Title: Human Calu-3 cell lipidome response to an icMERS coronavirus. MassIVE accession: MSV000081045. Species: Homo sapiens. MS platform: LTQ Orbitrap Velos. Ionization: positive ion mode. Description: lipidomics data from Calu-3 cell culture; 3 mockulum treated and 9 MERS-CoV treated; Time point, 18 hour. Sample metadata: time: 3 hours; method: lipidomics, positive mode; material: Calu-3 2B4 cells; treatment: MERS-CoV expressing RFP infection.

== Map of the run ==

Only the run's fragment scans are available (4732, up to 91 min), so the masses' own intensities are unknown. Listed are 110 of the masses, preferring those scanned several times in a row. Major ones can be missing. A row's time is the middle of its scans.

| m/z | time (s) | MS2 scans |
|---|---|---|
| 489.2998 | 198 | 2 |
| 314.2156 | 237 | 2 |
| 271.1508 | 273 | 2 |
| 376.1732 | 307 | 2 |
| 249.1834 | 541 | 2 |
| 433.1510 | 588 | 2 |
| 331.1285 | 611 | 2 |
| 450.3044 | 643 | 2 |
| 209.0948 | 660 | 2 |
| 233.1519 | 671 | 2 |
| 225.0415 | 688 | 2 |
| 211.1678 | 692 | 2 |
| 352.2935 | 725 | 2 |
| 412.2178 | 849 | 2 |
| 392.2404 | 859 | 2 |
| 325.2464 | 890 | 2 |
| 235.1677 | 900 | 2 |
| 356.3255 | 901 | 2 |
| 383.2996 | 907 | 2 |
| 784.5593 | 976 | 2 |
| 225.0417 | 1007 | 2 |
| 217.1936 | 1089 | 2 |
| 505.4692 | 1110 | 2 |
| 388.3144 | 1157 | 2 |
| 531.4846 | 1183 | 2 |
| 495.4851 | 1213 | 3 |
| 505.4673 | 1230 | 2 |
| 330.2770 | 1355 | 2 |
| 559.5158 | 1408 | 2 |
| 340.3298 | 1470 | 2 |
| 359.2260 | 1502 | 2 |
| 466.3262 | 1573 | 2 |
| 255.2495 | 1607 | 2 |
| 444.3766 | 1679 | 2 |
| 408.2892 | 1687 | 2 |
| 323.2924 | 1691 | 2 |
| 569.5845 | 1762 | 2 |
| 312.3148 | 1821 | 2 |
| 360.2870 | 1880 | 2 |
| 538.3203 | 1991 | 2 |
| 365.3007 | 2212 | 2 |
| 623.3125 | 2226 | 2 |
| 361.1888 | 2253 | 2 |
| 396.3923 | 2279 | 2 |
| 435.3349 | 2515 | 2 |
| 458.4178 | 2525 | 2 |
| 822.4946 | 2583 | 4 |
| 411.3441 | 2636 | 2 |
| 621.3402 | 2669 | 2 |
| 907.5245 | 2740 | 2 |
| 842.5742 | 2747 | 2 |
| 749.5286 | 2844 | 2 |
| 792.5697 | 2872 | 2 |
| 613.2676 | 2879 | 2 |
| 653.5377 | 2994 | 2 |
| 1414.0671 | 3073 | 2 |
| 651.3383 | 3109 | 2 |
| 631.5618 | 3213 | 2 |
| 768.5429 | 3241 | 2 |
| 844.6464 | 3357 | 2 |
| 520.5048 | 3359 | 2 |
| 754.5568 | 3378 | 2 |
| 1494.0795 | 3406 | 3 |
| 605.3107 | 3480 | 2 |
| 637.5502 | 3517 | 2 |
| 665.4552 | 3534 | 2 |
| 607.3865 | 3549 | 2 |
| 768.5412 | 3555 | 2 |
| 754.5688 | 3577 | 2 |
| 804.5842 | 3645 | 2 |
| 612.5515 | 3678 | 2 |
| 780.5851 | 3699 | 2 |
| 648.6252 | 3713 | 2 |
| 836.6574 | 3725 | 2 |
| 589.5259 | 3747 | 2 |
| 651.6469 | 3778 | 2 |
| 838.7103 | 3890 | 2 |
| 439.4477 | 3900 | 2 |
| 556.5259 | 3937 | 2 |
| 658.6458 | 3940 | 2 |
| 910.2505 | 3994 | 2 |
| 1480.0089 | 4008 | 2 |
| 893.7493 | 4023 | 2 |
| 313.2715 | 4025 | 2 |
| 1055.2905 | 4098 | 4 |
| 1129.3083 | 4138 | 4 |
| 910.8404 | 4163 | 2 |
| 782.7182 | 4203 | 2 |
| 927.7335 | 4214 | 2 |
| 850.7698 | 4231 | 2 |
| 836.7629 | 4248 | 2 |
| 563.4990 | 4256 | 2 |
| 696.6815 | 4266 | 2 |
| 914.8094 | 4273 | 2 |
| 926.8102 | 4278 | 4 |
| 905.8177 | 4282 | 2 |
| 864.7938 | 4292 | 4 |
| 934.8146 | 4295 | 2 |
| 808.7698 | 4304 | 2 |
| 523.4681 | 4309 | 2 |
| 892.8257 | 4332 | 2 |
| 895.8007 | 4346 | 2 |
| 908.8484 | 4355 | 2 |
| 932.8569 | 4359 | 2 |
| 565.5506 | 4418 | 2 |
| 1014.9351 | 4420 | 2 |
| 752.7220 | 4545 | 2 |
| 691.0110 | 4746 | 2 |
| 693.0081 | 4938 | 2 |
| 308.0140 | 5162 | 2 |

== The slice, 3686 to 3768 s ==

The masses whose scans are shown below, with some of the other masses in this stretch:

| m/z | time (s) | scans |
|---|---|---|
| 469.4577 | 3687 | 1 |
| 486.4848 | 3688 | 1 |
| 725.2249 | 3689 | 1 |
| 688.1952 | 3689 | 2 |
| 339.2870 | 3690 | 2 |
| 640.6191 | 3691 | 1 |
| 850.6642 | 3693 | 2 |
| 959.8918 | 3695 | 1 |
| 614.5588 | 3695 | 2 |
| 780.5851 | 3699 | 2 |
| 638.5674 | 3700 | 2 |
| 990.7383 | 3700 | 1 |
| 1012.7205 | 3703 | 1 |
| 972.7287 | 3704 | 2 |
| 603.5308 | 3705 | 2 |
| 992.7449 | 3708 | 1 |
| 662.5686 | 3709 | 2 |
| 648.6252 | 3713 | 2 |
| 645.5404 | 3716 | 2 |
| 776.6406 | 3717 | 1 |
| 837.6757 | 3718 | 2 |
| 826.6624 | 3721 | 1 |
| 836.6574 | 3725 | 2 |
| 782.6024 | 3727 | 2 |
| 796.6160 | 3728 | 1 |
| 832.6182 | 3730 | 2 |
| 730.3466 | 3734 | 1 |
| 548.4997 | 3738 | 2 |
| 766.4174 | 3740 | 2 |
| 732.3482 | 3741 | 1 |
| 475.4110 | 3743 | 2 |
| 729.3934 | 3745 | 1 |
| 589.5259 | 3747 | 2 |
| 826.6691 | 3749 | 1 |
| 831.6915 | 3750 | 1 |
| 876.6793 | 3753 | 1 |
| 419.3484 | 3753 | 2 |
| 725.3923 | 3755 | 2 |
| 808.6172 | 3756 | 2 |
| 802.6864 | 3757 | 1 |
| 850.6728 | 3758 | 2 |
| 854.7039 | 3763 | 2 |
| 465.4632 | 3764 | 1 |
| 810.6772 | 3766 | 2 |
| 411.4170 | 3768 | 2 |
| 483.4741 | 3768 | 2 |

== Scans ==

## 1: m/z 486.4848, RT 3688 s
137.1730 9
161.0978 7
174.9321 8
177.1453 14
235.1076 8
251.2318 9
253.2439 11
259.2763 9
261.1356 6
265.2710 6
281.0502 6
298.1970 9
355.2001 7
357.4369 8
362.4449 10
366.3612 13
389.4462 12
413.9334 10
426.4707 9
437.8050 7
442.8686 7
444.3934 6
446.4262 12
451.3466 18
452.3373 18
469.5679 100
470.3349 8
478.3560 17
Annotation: Best ion formula, uncertain: C30H64NO3+. This scan alone may not settle the call.

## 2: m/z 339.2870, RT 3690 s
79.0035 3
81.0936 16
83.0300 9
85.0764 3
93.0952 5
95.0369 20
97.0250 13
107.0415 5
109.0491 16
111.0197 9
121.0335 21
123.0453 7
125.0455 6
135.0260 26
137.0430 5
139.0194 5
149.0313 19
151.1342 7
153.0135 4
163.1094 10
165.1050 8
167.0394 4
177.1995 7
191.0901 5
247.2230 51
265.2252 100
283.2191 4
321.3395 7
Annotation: Best ion formula, uncertain: C21H39O3+. This scan alone may not settle the call. Much of the strong signal is not assigned to this ion.

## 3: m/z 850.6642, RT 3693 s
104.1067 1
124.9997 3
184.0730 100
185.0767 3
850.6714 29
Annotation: C50H93NO7P+; most likely C50H92NO7P as [M+H]+. No structure assigned. Estimated probability 0.79.
Fragment ions:
184.0730 C5H15NO4P+
850.6714 precursor

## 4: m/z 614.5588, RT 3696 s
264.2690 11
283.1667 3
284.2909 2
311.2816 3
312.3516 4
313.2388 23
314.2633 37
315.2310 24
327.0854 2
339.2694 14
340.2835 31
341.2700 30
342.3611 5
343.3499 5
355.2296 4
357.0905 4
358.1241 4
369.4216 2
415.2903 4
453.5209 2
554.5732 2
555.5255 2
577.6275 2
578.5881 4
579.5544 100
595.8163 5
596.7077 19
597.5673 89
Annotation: Reads as inorganic or metal-containing ion. This scan alone may not settle the call. Estimated probability 0.78.

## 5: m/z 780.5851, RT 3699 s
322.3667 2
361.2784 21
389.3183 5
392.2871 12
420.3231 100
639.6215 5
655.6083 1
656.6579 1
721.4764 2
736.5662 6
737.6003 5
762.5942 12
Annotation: Best ion formula, uncertain: C45H83NO7P+. Estimated probability 0.82.
Fragment ions:
420.3231 C22H47NO4P+

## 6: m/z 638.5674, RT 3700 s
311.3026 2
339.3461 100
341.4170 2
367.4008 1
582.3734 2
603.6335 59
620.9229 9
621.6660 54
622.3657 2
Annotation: Reads as inorganic or metal-containing ion. Estimated probability 0.80.

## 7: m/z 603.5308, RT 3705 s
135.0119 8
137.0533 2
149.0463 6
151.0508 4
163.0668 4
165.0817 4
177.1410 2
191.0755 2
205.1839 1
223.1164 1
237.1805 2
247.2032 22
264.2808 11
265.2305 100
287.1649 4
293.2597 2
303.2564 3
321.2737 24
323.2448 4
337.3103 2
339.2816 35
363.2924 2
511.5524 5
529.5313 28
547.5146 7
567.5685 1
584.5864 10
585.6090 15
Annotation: Best ion formula, uncertain: C39H71O4+.

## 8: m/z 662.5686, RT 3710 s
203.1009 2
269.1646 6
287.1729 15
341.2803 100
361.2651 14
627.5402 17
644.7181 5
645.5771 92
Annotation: Best ion formula, uncertain: C41H76NO5+. This scan alone may not settle the call. Much of the strong signal is not assigned to this ion.

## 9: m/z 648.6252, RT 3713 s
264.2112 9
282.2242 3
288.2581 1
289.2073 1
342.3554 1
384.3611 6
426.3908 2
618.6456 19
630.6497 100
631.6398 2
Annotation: Ion formula C42H82NO3+; adduct and structure open. This scan alone may not settle the call. Much of the strong signal is not assigned to this ion.

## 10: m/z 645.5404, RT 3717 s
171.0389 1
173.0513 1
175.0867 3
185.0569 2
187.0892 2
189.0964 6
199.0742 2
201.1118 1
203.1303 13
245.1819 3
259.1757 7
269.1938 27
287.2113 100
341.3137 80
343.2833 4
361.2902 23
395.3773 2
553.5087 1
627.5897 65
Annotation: Best ion formula, uncertain: C41H73O5+. This scan alone may not settle the call. Much of the strong signal is not assigned to this ion.

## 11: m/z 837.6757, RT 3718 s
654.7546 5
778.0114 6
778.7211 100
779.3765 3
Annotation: Ion formula C47H95N2NaO6P+; adduct and structure open. This scan alone may not settle the call.

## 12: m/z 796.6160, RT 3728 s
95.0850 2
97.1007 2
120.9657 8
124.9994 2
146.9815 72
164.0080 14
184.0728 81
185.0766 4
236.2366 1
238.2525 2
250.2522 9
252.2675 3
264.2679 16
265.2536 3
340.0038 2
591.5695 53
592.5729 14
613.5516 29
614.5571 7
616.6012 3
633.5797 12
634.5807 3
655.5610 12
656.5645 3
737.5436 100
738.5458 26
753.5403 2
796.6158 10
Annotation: Best ion formula, uncertain: C44H88NNaO7P+. Estimated probability 0.80.
Fragment ions:
146.9815 C2H5NaO4P+
164.0080 C2H8NNaO4P+
250.2522 C17H32N+
264.2679 C18H34N+
591.5695 C39H75O3+
737.5436 C41H79NaO7P+ (C3H9N lost)
796.6158 precursor

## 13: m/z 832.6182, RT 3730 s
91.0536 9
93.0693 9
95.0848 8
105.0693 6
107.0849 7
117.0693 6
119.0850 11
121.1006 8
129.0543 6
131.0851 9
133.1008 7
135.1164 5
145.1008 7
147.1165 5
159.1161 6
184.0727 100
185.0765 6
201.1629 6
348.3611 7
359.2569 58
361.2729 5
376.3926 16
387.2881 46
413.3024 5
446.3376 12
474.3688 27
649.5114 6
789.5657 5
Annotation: Best ion formula, uncertain: C49H87NO7P+. Estimated probability 0.59.
Fragment ions:
91.0536 C7H7+
93.0693 C7H9+
95.0848 C7H11+
105.0693 C8H9+
107.0849 C8H11+
117.0693 C9H9+
119.0850 C9H11+
121.1006 C9H13+
129.0543 C6H9O3+
131.0851 C10H11+
133.1008 C10H13+
135.1164 C10H15+
145.1008 C11H13+
147.1165 C11H15+
159.1161 C12H15+
184.0727 C5H15NO4P+
201.1629 C15H21+
348.3611 C24H46N+
359.2569 C23H35O3+
361.2729 C23H37O3+
376.3926 C26H50N+
387.2881 C25H39O3+
446.3376 C24H49NO4P+
474.3688 C26H53NO4P+

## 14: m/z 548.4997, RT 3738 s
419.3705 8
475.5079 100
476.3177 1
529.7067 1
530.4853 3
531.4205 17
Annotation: Ion formula C35H66NO3+; adduct and structure open. This scan alone may not settle the call.

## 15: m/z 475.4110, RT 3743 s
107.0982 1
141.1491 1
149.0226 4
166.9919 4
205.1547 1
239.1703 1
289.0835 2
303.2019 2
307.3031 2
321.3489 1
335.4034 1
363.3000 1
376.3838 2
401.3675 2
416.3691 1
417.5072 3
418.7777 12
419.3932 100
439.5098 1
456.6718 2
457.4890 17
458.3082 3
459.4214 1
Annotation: Best ion formula, uncertain: C31H55O3+. This scan alone may not settle the call. Much of the strong signal is not assigned to this ion.

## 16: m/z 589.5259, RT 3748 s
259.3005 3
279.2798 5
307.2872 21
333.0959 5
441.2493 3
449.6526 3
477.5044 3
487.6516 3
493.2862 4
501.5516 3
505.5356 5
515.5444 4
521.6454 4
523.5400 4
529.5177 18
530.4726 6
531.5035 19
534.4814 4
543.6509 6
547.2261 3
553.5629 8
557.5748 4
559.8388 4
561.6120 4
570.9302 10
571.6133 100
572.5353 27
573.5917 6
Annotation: Reads as inorganic or metal-containing ion. Estimated probability 0.65.

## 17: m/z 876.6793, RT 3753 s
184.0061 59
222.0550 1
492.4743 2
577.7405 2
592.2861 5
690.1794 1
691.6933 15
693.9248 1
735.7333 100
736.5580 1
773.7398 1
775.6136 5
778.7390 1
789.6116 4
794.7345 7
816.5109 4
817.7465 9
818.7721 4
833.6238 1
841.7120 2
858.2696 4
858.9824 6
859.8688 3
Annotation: Best ion formula, uncertain: C52H95NO7P+. This scan alone may not settle the call.

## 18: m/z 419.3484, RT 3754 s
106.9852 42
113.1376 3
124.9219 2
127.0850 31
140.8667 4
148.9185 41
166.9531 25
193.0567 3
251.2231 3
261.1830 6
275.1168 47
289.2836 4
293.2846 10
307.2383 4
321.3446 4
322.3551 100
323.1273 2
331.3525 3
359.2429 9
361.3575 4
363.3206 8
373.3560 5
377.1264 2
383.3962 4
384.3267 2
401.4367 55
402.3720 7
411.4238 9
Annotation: Best ion formula, uncertain: C27H47O3+. This scan alone may not settle the call. Much of the strong signal is not assigned to this ion.

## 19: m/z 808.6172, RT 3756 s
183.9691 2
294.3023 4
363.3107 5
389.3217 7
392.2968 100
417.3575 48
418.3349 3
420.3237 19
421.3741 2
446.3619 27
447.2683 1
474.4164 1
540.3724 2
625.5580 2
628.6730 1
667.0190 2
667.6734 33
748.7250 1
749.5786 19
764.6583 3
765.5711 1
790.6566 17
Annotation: Best ion formula, uncertain: C47H87NO7P+.

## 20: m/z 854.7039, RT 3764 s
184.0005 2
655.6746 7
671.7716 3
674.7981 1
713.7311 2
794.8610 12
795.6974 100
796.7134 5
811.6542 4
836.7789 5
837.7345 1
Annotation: Best ion formula, uncertain: C47H98N3NaO6P+. This ion alone may not settle the call.

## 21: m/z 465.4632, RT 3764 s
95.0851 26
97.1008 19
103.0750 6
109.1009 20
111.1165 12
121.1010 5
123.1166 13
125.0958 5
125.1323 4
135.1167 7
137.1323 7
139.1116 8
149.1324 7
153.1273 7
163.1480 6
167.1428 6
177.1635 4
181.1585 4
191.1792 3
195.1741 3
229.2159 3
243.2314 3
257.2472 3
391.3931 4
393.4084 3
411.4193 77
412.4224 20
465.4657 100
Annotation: Best ion formula, uncertain: C31H61O2+. This ion alone may not settle the call. Estimated probability 0.53.
Fragment ions:
95.0851 C7H11+
97.1008 C7H13+
103.0750 C5H11O2+
109.1009 C8H13+
111.1165 C8H15+
121.1010 C9H13+
123.1166 C9H15+
125.0958 C8H13O+
125.1323 C9H17+
135.1167 C10H15+
137.1323 C10H17+
139.1116 C9H15O+
149.1324 C11H17+
153.1273 C10H17O+
163.1480 C12H19+
167.1428 C11H19O+
177.1635 C13H21+
181.1585 C12H21O+
191.1792 C14H23+
195.1741 C13H23O+
229.2159 C14H29O2+
243.2314 C15H31O2+
257.2472 C16H33O2+
391.3931 C27H51O+ (C4H10O lost)
393.4084 C27H53O+ (C4H8O lost)
411.4193 C27H55O2+ (C4H6 lost)
465.4657 precursor

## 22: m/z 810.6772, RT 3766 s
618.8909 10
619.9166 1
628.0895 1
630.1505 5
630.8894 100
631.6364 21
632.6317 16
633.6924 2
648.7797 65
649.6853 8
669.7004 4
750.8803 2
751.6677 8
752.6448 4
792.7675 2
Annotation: Best ion formula, uncertain: C48H92NO8+. Much of the strong signal is not assigned to this ion.

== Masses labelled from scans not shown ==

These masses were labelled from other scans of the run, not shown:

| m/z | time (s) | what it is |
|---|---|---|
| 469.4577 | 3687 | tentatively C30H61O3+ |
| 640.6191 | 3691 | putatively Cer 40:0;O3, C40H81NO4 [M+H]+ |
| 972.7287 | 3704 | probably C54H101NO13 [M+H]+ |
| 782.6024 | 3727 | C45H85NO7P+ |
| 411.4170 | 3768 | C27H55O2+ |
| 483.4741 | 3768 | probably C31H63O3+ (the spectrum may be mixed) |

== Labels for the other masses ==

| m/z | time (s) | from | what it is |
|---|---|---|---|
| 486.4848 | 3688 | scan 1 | tentatively C30H64NO3+ |
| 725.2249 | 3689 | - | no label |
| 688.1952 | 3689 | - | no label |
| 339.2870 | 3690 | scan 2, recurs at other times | tentatively C21H39O3+ (the spectrum may be mixed) (perhaps background, or a peak's tail) |
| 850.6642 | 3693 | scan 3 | probably C50H92NO7P [M+H]+ |
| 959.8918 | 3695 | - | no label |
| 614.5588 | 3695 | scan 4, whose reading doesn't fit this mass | no label |
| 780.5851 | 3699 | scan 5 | tentatively C45H83NO7P+ |
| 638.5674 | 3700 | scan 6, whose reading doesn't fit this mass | no label |
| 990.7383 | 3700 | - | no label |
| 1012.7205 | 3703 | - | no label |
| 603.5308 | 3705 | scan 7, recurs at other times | tentatively C39H71O4+ (perhaps background, or a peak's tail) |
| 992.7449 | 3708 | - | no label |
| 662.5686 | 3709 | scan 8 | tentatively C41H76NO5+ (the spectrum may be mixed) |
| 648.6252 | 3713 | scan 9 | probably C42H82NO3+ (the spectrum may be mixed) |
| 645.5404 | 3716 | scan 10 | tentatively C41H73O5+ (the spectrum may be mixed) |
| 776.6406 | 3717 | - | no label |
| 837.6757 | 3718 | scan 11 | probably C47H95N2NaO6P+ |
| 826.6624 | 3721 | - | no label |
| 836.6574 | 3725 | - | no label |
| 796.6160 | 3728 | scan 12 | tentatively C44H88NNaO7P+ |
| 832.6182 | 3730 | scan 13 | tentatively C49H87NO7P+ |
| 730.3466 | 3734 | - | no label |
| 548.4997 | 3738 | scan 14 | probably C35H66NO3+ |
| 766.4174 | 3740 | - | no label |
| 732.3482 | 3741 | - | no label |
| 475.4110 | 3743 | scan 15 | tentatively C31H55O3+ (the spectrum may be mixed) |
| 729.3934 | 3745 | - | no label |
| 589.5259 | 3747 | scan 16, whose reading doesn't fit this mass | no label |
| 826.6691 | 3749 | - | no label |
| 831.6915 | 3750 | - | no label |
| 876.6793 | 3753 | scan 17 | tentatively C52H95NO7P+ |
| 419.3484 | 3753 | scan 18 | tentatively C27H47O3+ (the spectrum may be mixed) |
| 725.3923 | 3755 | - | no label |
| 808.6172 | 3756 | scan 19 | tentatively C47H87NO7P+ |
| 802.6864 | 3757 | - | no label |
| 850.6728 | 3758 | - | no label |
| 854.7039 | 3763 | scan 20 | tentatively C47H98N3NaO6P+ |
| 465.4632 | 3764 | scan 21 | tentatively C31H61O2+ |
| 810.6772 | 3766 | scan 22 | tentatively C48H92NO8+ (the spectrum may be mixed) |